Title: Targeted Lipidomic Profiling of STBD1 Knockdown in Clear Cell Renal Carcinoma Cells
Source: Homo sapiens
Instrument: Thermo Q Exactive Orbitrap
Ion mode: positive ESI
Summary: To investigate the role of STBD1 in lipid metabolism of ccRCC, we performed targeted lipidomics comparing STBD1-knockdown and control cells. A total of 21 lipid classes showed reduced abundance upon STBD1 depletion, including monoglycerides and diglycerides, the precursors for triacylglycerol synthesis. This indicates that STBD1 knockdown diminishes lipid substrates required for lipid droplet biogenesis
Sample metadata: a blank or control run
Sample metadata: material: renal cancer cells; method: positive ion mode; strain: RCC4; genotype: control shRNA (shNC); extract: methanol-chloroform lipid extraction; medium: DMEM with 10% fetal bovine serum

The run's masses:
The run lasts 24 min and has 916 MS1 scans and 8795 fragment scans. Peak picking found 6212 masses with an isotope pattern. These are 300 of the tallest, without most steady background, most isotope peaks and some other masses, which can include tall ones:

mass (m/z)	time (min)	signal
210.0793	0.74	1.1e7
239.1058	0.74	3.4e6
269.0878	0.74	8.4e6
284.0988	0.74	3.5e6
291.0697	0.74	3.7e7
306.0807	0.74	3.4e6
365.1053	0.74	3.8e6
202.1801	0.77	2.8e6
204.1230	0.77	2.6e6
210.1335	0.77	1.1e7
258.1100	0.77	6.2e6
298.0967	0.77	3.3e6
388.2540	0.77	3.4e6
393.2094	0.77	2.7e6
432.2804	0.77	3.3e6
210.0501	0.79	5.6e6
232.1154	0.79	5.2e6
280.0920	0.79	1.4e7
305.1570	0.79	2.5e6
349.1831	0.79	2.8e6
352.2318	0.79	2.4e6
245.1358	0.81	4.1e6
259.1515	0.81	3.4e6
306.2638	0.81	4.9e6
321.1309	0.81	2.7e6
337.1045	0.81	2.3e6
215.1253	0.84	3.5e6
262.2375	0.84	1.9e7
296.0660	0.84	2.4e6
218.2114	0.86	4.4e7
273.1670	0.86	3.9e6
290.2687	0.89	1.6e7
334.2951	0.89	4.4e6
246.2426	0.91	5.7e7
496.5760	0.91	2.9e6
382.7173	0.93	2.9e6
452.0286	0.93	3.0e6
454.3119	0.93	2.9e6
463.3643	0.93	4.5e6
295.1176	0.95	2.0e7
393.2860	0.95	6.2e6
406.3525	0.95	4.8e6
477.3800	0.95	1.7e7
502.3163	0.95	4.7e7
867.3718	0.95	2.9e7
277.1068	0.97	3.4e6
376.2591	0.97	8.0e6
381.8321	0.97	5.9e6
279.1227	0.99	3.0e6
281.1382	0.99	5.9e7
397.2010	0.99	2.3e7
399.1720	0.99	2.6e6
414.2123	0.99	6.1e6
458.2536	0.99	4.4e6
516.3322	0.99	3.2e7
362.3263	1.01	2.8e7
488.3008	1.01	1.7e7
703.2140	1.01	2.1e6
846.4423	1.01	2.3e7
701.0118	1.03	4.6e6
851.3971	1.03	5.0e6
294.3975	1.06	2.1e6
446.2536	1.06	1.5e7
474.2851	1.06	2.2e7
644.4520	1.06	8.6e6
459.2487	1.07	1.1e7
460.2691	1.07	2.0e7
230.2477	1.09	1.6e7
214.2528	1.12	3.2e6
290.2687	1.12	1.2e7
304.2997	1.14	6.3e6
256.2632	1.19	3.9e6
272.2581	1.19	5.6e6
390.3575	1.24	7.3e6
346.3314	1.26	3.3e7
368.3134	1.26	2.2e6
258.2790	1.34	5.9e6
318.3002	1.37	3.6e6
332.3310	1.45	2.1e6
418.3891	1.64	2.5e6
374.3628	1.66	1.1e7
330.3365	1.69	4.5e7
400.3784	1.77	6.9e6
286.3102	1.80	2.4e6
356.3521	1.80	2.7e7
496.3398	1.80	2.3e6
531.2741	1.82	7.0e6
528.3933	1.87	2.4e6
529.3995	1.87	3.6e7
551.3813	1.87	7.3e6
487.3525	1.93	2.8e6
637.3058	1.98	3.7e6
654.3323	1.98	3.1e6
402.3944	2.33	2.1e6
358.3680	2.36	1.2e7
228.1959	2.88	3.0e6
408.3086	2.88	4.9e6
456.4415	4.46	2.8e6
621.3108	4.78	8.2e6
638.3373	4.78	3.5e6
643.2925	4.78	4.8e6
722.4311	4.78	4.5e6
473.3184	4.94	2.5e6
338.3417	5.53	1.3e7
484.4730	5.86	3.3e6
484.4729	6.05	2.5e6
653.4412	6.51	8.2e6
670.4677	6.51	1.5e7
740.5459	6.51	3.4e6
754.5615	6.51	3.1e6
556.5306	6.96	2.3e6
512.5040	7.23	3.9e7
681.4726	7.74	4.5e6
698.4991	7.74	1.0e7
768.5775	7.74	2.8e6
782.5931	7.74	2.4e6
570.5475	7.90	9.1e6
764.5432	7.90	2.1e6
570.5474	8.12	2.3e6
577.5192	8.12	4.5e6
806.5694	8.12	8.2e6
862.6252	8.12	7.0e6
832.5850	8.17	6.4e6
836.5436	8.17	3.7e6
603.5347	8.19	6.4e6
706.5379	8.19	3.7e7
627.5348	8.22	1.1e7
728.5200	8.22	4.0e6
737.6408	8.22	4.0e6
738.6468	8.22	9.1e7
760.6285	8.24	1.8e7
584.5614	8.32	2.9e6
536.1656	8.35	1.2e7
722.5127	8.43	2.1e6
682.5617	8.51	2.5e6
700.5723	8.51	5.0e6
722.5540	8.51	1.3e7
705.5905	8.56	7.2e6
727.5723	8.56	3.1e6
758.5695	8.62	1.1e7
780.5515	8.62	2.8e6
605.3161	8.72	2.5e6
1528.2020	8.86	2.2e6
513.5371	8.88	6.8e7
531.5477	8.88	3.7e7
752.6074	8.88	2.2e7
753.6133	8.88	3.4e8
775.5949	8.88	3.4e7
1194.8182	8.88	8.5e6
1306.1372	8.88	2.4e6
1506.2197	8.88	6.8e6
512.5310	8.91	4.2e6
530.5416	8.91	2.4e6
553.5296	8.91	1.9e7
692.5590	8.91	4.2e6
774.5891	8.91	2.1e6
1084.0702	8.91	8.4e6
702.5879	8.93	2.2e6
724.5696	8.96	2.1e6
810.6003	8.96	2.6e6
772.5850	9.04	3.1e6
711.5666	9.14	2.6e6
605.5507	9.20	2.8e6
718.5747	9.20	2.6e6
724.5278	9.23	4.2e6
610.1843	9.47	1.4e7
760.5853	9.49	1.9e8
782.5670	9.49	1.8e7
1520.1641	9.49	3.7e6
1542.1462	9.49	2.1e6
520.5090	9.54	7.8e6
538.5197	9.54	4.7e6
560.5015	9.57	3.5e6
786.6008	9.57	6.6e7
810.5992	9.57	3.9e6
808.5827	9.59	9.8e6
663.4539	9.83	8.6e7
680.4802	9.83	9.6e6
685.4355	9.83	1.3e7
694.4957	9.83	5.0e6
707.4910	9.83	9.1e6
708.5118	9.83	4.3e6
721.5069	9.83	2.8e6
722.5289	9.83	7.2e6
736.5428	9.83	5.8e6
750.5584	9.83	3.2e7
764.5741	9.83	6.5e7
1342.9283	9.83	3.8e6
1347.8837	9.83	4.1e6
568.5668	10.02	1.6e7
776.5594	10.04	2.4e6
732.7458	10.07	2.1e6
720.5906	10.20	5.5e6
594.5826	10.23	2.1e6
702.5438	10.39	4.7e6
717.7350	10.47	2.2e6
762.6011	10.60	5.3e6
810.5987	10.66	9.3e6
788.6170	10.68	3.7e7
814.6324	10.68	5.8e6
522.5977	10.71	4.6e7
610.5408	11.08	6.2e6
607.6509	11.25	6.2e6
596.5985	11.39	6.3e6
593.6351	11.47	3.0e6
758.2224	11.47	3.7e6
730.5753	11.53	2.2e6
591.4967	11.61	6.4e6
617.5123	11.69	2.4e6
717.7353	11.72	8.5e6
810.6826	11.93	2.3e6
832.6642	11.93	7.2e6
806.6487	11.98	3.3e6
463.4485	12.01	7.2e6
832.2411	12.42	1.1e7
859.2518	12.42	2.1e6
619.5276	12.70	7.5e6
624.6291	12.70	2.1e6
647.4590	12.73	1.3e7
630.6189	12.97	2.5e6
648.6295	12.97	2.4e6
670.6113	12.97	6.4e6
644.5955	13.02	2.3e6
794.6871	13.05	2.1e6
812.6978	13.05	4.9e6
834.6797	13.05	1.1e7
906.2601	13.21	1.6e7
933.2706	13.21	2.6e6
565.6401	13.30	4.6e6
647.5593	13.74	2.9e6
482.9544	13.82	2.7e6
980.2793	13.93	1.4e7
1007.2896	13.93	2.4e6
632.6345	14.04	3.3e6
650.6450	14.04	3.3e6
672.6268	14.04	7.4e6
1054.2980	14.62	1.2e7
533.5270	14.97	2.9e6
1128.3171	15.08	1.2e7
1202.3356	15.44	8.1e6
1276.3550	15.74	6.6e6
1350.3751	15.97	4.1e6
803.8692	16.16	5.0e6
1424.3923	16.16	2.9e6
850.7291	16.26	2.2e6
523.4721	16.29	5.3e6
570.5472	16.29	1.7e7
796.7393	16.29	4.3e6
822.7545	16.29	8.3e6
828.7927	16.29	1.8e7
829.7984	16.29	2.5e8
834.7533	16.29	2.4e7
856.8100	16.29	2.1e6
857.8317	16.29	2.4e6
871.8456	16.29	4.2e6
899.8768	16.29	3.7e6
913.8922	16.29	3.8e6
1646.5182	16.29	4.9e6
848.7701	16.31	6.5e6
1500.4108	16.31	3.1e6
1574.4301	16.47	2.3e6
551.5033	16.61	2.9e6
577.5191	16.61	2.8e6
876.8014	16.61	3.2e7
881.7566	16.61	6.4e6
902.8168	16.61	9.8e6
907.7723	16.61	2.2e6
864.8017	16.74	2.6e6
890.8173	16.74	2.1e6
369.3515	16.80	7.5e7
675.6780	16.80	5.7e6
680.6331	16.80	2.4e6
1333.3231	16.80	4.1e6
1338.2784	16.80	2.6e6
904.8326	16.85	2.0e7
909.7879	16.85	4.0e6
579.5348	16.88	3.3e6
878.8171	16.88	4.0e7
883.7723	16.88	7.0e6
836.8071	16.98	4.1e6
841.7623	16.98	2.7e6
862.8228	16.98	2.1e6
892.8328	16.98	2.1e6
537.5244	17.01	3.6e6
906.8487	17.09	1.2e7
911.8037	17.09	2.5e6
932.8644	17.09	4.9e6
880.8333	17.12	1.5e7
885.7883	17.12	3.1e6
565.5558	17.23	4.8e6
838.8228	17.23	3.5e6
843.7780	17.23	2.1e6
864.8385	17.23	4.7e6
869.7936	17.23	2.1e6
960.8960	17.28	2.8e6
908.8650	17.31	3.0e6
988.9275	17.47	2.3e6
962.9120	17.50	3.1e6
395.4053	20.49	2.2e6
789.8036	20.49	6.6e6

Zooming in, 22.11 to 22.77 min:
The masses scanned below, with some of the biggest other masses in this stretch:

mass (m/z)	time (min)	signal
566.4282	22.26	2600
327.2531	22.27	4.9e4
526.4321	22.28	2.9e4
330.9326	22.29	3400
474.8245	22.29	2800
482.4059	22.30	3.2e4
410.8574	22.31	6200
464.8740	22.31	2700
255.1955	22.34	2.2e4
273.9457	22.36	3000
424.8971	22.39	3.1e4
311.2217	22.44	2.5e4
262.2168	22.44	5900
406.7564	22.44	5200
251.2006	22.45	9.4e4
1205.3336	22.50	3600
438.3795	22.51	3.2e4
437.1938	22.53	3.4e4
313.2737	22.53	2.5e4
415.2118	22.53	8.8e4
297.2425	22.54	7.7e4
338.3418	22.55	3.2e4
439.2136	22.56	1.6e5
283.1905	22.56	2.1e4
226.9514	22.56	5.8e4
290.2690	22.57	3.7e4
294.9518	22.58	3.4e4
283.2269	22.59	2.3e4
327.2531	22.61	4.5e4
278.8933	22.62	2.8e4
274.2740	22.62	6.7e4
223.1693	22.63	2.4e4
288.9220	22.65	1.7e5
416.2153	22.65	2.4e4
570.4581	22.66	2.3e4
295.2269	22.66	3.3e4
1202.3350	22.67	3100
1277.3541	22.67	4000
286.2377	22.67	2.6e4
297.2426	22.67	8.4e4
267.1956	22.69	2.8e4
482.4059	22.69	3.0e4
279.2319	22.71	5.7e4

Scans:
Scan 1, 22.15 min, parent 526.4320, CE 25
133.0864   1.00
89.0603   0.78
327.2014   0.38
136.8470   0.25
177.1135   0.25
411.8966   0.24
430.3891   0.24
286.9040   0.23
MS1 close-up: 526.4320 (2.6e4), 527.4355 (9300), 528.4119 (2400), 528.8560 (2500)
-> Likely formula C27H56O8 ([M+NH4]+, ion C27H60NO8+). Confidence 0.94.
Candidates for C27H56O8 [M+NH4]+, with the chance of each: 0.19 CCCCCCCCCCCCCOCCOCCOCCOCCOCCOCCOCCO; 0.10 CCCCCCCCCCCC(C)OCCOCCOCCOCCOCCOCCOCCO (in silico); 0.71 something else

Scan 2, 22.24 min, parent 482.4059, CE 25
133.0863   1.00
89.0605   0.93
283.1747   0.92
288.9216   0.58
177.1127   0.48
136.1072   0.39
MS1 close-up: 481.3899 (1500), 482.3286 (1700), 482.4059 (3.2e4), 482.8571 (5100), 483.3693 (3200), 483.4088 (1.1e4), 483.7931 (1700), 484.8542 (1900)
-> Likely formula C25H52O7 ([M+NH4]+, ion C25H56NO7+). Confidence 0.91. Likely class: Organooxygen compounds.
Candidates for C25H52O7 [M+NH4]+, with the chance of each: 0.28 CCCCCCCCCCCCCOCCOCCOCCOCCOCCOCCO; 0.06 CCCCCCCCCCCC(C)OCCOCCOCCOCCOCCOCCO (in silico); 0.66 something else

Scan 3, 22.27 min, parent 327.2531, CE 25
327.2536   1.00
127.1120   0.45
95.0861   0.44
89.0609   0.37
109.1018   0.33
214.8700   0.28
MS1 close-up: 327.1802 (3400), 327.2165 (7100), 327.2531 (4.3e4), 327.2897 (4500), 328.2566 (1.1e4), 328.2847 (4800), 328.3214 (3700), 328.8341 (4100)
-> The ion is C19H35O4+. Confidence 0.92.
Assigned peaks: m/z 327.2536 precursor; m/z 127.1120 C8H15O+; m/z 109.1018 C8H13+; m/z 95.0861 C7H11+

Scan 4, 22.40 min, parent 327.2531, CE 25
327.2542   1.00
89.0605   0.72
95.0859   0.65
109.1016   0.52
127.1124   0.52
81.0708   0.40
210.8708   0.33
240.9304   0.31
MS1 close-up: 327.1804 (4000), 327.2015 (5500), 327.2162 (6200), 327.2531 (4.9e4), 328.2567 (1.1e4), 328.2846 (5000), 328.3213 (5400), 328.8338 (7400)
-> The ion is C19H35O4+. Confidence 1.00.
Assigned peaks: m/z 327.2542 precursor; m/z 127.1124 C8H15O+; m/z 109.1016 C8H13+; m/z 95.0859 C7H11+; m/z 81.0708 C6H9+

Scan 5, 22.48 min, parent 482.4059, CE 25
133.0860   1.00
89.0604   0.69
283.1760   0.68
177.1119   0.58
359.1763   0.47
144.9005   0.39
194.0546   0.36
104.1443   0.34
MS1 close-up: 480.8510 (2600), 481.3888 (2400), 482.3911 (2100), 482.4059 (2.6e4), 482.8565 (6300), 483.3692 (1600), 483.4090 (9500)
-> Likely formula C25H52O7 ([M+NH4]+, ion C25H56NO7+). This scan alone may not settle the call. Confidence 0.92.
Assigned peaks: m/z 283.1760 C12H27O7+

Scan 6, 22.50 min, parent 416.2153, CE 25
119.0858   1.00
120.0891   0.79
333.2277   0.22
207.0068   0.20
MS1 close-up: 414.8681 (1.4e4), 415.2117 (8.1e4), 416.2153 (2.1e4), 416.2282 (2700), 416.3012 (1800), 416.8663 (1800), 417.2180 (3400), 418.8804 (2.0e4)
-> Best ion formula, uncertain: C24H31O6+. What was isolated is the M+1 isotope of that ion.

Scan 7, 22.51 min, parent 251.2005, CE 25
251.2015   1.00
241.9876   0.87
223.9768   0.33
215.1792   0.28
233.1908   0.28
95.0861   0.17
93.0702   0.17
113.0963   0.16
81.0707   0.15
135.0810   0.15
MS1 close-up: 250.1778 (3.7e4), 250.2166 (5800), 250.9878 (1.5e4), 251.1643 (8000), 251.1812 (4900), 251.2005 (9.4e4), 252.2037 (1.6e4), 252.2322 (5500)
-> The ion is C16H27O2+. Confidence 0.91.
Assigned peaks: m/z 251.2015 precursor; m/z 233.1908 C16H25O+ (loss of H2O); m/z 135.0810 C9H11O+; m/z 113.0963 C7H13O+; m/z 95.0861 C7H11+; m/z 93.0702 C7H9+; m/z 81.0707 C6H9+

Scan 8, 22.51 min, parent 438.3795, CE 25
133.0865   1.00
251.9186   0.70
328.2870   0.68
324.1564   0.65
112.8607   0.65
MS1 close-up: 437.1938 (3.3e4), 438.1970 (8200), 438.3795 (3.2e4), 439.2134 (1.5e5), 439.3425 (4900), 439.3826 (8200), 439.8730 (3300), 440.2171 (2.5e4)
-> Best ion formula, uncertain: C23H52NO6+. This scan alone may not settle the call.

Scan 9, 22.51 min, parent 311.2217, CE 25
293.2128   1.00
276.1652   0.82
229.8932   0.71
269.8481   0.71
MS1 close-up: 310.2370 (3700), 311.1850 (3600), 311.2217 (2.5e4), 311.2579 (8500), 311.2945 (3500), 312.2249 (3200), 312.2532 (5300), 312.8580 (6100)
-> Best ion formula, uncertain: C18H31O4+. Much of the strong signal is not assigned to this ion.

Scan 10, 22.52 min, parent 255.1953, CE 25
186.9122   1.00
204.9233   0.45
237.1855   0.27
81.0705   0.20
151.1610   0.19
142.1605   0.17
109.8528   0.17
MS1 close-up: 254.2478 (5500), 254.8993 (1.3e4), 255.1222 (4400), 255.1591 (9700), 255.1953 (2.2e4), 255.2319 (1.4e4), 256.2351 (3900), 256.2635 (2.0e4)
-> Best ion formula, uncertain: C15H27O3+. This scan alone may not settle the call. Much of the strong signal is not assigned to this ion. The spectrum may be mixed.

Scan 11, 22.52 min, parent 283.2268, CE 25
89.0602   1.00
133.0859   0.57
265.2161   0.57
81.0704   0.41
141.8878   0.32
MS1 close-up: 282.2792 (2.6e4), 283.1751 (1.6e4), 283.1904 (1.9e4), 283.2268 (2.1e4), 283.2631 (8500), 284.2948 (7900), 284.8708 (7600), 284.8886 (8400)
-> Best ion formula, uncertain: C17H31O3+. Confidence 0.68. The spectrum may be mixed.
Assigned peaks: m/z 81.0704 C6H9+

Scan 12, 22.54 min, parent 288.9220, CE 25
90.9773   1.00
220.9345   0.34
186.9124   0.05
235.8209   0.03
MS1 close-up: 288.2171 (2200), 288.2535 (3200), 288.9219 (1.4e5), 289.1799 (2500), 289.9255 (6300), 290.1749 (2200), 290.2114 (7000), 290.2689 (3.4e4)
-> Reads as inorganic or metal-containing ion. Confidence 0.65.

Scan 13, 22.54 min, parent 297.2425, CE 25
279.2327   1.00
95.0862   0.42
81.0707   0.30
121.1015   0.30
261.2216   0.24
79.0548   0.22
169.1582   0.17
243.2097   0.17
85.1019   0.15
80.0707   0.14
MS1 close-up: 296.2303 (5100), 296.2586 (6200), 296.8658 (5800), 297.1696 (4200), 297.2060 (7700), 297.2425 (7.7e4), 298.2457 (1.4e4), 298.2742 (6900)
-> The ion is C18H33O3+. Confidence 1.00.
Assigned peaks: m/z 279.2327 C18H31O2+ (loss of H2O); m/z 121.1015 C9H13+; m/z 95.0862 C7H11+; m/z 85.1019 C6H13+; m/z 81.0707 C6H9+; m/z 79.0548 C6H7+

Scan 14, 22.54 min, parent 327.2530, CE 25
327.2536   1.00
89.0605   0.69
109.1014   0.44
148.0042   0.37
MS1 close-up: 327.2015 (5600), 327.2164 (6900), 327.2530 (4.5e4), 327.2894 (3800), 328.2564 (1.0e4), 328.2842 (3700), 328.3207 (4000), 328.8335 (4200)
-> The ion is C19H35O4+. This scan alone may not settle the call. Confidence 0.98.
Assigned peaks: m/z 327.2536 precursor; m/z 109.1014 C8H13+

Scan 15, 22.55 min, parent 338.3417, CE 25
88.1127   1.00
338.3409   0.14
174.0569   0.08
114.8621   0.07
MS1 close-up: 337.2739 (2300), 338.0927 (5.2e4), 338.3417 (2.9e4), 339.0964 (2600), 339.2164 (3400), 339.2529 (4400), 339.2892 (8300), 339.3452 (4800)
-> The ion is C22H44NO+. Confidence 0.93.
Candidates for C22H43NO [M+H]+, with the chance of each: 0.35 N-pentylheptadec-9-enamide, CCCCCCCC=CCCCCCCCC(=O)NCCCCC; 0.65 something else
Assigned peaks: m/z 338.3409 precursor; m/z 88.1127 C5H14N+

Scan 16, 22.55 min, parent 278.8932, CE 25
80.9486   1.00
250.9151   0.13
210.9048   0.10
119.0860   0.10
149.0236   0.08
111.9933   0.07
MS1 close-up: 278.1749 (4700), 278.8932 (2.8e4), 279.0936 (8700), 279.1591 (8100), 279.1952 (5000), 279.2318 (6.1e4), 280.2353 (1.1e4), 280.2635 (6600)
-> Reads as inorganic or metal-containing ion. This scan alone may not settle the call. Confidence 0.78. The spectrum may be mixed.

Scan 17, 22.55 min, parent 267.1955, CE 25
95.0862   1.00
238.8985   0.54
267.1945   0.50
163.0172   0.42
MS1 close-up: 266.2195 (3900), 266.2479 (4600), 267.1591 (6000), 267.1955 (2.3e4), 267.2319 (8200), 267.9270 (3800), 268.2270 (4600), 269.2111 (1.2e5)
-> Best ion formula, uncertain: C16H27O3+. This scan alone may not settle the call. Confidence 0.89.
Candidates for C16H26O3 [M+H]+, with the chance of each: 0.20 Malfilanol B, COC(=O)C1=CC2CC(C)(C)CCC(C)(O)C2CC1; 0.03 CC12OC3(CCCCC3)C(C)(OC13CCCCC3)O2; 0.03 CC(CO)C1CCC(C)C2CCC3(C)C=CC12OO3; 0.74 something else
Assigned peaks: m/z 267.1945 precursor; m/z 95.0862 C7H11+

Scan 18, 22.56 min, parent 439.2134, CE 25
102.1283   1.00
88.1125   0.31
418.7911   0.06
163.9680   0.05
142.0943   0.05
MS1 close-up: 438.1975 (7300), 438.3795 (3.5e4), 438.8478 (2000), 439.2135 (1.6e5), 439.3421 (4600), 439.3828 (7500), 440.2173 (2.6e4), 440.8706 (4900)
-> Fragments with one fitting formula: 102.1283 C6H16N+, 88.1125 C5H14N+.

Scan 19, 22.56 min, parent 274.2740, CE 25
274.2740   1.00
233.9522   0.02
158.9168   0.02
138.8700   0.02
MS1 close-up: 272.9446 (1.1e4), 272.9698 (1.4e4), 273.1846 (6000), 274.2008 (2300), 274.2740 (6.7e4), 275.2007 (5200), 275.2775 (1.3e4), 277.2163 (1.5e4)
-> Best ion formula, uncertain: C16H36NO2+.

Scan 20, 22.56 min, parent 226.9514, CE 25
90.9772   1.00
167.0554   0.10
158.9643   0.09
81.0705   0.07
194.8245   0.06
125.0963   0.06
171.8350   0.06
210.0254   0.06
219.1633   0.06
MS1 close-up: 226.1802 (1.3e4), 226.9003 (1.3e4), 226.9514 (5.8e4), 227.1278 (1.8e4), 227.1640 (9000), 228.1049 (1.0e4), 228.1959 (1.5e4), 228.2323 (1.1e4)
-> Reads as salt cluster ion. Confidence 0.97.

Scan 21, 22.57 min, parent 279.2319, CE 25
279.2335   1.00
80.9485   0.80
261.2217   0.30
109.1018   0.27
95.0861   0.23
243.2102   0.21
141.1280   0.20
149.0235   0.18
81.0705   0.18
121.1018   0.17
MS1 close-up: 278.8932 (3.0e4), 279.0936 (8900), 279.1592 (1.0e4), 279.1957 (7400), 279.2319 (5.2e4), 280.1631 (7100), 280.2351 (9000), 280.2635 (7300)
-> The ion is C18H31O2+. The spectrum may be mixed.

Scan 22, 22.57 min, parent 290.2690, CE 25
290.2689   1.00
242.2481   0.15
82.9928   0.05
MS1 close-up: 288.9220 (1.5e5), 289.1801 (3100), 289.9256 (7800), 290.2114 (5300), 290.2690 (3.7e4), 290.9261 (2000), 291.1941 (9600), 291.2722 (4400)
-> Best ion formula, uncertain: C16H36NO3+. This scan alone may not settle the call. Confidence 0.90.
Assigned peaks: m/z 290.2689 precursor; m/z 242.2481 C15H32NO+ (loss of CH4O2)

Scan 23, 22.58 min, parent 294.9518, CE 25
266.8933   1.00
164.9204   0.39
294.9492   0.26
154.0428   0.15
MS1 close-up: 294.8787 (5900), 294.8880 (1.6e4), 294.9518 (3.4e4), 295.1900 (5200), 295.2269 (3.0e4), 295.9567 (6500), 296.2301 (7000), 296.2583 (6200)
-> Reads as inorganic or metal-containing ion. This scan alone may not settle the call. Confidence 0.78. The spectrum may be mixed.

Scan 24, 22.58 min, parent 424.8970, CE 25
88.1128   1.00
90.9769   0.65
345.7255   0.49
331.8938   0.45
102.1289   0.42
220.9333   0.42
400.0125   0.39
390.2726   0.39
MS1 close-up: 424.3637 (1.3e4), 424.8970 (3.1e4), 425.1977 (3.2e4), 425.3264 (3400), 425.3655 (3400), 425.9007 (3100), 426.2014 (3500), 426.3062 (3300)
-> Reads as inorganic or metal-containing ion. This scan alone may not settle the call. Confidence 0.78. The spectrum may be mixed.

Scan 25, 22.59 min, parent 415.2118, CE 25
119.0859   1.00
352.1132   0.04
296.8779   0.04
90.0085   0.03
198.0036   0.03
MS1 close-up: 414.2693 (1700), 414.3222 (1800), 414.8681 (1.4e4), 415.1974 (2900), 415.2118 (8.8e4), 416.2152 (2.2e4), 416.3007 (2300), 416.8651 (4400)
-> Best ion formula, uncertain: C24H31O6+. This scan alone may not settle the call. Confidence 0.90.
Candidates, with the chance of each: 0.28 Schizandrin, COc1cc2c(c(OC)c1OC)-c1c(cc(OC)c(OC)c1OC)CC(C)(O)C(C)C2 as [M+H-H2O]+; 0.06 Dimethyldibenzylidene sorbitol, Cc1ccc(C2OC3COC(c4ccc(C)c(C)c4)OC3C(C(O)CO)O2)cc1C as [M+H]+; 0.03 CCc1ccc(C2OC3COC(c4ccc(CC)cc4)OC3C(C(O)CO)O2)cc1 as [M+H]+; 0.63 something else
Assigned peaks: m/z 119.0859 C9H11+

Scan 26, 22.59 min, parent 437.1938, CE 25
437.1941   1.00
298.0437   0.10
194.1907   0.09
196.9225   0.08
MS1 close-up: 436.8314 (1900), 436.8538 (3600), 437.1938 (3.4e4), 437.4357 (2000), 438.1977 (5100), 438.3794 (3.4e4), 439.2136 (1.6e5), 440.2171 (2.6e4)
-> Best ion formula, uncertain: C24H30NaO6+. Another ion of the same compound would help confirm this.

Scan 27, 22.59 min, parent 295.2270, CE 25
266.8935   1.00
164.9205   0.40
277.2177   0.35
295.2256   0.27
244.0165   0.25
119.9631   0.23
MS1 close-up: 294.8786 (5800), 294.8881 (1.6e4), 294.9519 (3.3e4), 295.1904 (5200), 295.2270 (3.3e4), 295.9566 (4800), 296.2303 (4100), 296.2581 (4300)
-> Best ion formula, uncertain: C18H31O3+. Much of the strong signal is not assigned to this ion. The spectrum may be mixed.

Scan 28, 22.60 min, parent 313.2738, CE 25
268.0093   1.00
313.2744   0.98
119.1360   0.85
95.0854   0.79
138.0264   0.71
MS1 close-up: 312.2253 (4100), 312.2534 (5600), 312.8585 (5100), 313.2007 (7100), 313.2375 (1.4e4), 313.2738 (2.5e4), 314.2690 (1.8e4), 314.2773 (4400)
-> Best ion formula, uncertain: C19H37O3+. Much of the strong signal is not assigned to this ion. The spectrum may be mixed.

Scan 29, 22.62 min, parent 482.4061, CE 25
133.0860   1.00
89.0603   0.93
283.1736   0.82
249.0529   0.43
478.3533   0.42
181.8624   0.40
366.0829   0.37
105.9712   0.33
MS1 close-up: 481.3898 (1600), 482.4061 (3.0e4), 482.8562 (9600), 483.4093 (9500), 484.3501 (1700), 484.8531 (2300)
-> The ion is C25H56NO7+. This scan alone may not settle the call.

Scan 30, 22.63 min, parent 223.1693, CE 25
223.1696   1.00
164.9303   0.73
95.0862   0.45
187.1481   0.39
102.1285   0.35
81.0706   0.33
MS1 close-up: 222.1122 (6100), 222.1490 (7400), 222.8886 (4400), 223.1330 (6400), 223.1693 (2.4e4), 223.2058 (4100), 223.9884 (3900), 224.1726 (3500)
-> Best ion formula, uncertain: C14H23O2+. Confidence 0.88. The spectrum may be mixed.
Candidates for C14H22O2 [M+H]+, with the chance of each: 0.07 C=C(C)C(=O)OC1CC2CCC1(C)C2(C)C; 0.05 CC(=O)C1=CC2C(C)(O)CCCC2(C)CC1; 0.04 CC1CCCC1C1C(=O)OC2CCCCC21; 0.84 something else
Assigned peaks: m/z 223.1696 precursor; m/z 187.1481 C14H19+ (loss of 2 H2O); m/z 95.0862 C7H11+; m/z 81.0706 C6H9+

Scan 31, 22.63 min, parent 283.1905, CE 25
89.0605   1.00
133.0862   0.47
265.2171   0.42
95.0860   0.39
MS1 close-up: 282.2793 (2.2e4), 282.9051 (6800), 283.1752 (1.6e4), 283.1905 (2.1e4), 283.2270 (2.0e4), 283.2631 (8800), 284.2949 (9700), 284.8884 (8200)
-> Best ion formula, uncertain: C16H27O4+. This scan alone may not settle the call. Confidence 0.80. The spectrum may be mixed.
Assigned peaks: m/z 95.0860 C7H11+

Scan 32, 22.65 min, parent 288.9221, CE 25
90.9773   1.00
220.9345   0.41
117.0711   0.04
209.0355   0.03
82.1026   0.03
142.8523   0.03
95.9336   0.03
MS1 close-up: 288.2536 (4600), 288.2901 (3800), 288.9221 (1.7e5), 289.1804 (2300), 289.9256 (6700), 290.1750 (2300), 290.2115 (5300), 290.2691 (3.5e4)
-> Reads as inorganic or metal-containing ion. Confidence 0.65.

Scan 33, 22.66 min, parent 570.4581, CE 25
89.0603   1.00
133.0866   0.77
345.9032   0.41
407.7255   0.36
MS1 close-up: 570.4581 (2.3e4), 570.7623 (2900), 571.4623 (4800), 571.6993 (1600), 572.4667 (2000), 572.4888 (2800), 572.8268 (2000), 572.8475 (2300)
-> Likely formula C29H60O9 ([M+NH4]+, ion C29H64NO9+). Confidence 0.75.
Candidates for C29H60O9 [M+NH4]+, with the chance of each: 0.06 CCCCCCCCCCCCCOCCOCCOCCOCCOCCOCCOCCOCCO; 0.03 CCCCCCCOCCOCCOCCOCCOCCOCCOCCOCCOCCCCCC; 0.03 CC(C)CCCCCCCCCCOCCOCCOCCOCCOCCOCCOCCOCCO; 0.88 something else
Assigned peaks: m/z 133.0866 C6H13O3+; m/z 89.0603 C4H9O2+

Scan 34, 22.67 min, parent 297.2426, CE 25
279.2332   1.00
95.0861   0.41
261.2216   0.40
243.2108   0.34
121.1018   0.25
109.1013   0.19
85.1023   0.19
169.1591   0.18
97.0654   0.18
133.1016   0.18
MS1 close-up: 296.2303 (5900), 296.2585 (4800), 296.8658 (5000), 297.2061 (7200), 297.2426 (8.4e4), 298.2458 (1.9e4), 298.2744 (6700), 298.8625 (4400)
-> The ion is C18H33O3+. Confidence 0.99.
Assigned peaks: m/z 279.2332 C18H31O2+ (loss of H2O); m/z 261.2216 C18H29O+ (loss of 2 H2O); m/z 169.1591 C11H21O+; m/z 133.1016 C10H13+; m/z 121.1018 C9H13+; m/z 109.1013 C8H13+; m/z 97.0654 C6H9O+; m/z 95.0861 C7H11+; m/z 85.1023 C6H13+

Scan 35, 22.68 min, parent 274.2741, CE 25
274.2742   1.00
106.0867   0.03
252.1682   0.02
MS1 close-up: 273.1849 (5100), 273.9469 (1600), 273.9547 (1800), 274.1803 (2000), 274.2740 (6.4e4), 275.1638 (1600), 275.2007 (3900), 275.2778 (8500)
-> The ion is C16H36NO2+. This scan alone may not settle the call. Confidence 0.93.
Assigned peaks: m/z 274.2742 precursor; m/z 106.0867 C4H12NO2+

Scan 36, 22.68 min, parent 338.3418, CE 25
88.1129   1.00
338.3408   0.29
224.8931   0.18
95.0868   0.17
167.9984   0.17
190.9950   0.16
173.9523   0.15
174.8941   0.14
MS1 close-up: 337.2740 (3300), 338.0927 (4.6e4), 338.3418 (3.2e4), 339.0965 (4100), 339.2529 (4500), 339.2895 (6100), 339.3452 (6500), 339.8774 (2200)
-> Best ion formula, uncertain: C22H44NO+. Confidence 0.75. The spectrum may be mixed.
Candidates, with the chance of each: 0.22 N-pentylheptadec-9-enamide, CCCCCCCC=CCCCCCCCC(=O)NCCCCC as [M+H]+; 0.03 dimethyl-(3-oxoheptadec-1-en-4-yl)-propylazanium, C=CC(=O)C(CCCCCCCCCCCCC)[N+](C)(C)CCC as [M]+; 0.75 something else
Assigned peaks: m/z 338.3408 precursor; m/z 95.0868 C7H11+; m/z 88.1129 C5H14N+

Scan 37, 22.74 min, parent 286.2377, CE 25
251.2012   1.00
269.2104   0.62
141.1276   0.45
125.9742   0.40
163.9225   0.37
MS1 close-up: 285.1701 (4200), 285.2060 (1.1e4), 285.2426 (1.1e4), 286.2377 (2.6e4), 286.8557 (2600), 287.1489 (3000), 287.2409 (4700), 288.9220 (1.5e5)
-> The ion is C16H32NO3+. Confidence 0.93.
Assigned peaks: m/z 251.2012 C16H27O2+ (loss of H2O + NH3); m/z 141.1276 C9H17O+

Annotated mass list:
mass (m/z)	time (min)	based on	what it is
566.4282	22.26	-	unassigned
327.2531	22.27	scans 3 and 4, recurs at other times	C19H35O4+ (perhaps background, or a peak's tail)
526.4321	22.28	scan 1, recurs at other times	probably C27H56O8 [M+NH4]+ (perhaps background, or a peak's tail)
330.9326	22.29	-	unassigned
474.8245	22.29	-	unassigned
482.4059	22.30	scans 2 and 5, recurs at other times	probably C25H52O7 [M+NH4]+ (perhaps background, or a peak's tail)
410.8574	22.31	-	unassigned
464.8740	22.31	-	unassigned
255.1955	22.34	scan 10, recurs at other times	tentatively C15H27O3+ (the spectrum may be mixed) (perhaps background, or a peak's tail)
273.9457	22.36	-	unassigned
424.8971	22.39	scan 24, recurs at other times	probably an inorganic or metal-containing ion (perhaps background, or a peak's tail)
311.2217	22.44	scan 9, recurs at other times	tentatively C18H31O4+ (the spectrum may be mixed) (perhaps background, or a peak's tail)
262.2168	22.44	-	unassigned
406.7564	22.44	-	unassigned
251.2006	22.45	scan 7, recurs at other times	C16H27O2+ (perhaps background, or a peak's tail)
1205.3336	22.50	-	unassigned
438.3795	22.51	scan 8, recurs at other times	tentatively C23H52NO6+ (perhaps background, or a peak's tail)
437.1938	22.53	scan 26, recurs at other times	tentatively C24H30NaO6+ (perhaps background, or a peak's tail)
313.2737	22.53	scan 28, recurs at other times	tentatively C19H37O3+ (the spectrum may be mixed) (perhaps background, or a peak's tail)
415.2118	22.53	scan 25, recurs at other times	tentatively C24H31O6+ (perhaps background, or a peak's tail)
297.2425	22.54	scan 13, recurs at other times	C18H33O3+ (perhaps background, or a peak's tail)
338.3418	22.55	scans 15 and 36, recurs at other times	C22H44NO+ (perhaps background, or a peak's tail)
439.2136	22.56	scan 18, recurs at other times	unassigned (perhaps background, or a peak's tail)
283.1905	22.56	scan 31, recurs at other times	tentatively C16H27O4+ (the spectrum may be mixed) (perhaps background, or a peak's tail)
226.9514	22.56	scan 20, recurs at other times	probably a salt cluster ion (perhaps background, or a peak's tail)
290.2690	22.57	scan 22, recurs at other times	tentatively C16H36NO3+ (perhaps background, or a peak's tail)
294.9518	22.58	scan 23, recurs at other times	probably an inorganic or metal-containing ion (perhaps background, or a peak's tail)
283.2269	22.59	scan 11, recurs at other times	tentatively C17H31O3+ (the spectrum may be mixed) (perhaps background, or a peak's tail)
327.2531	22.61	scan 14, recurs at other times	probably C19H35O4+ (perhaps background, or a peak's tail)
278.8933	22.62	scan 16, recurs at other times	probably an inorganic or metal-containing ion (perhaps background, or a peak's tail)
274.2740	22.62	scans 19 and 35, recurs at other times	tentatively C16H36NO2+ (perhaps background, or a peak's tail)
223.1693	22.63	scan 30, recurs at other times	tentatively C14H23O2+ (the spectrum may be mixed) (perhaps background, or a peak's tail)
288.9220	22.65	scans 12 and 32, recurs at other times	probably an inorganic or metal-containing ion (perhaps background, or a peak's tail)
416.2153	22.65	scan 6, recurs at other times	perhaps an isotope peak of C24H31O6+ (perhaps background, or a peak's tail)
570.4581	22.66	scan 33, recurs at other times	probably C29H60O9 [M+NH4]+ (perhaps background, or a peak's tail)
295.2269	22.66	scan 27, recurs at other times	tentatively C18H31O3+ (the spectrum may be mixed) (perhaps background, or a peak's tail)
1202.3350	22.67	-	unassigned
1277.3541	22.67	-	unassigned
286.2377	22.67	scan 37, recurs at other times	C16H32NO3+ (perhaps background, or a peak's tail)
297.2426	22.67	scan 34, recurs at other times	C18H33O3+ (perhaps background, or a peak's tail)
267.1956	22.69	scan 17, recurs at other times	tentatively C16H27O3+ (perhaps background, or a peak's tail)
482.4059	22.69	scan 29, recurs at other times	probably C25H56NO7+ (perhaps background, or a peak's tail)
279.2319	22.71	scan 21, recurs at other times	probably C18H31O2+ (the spectrum may be mixed) (perhaps background, or a peak's tail)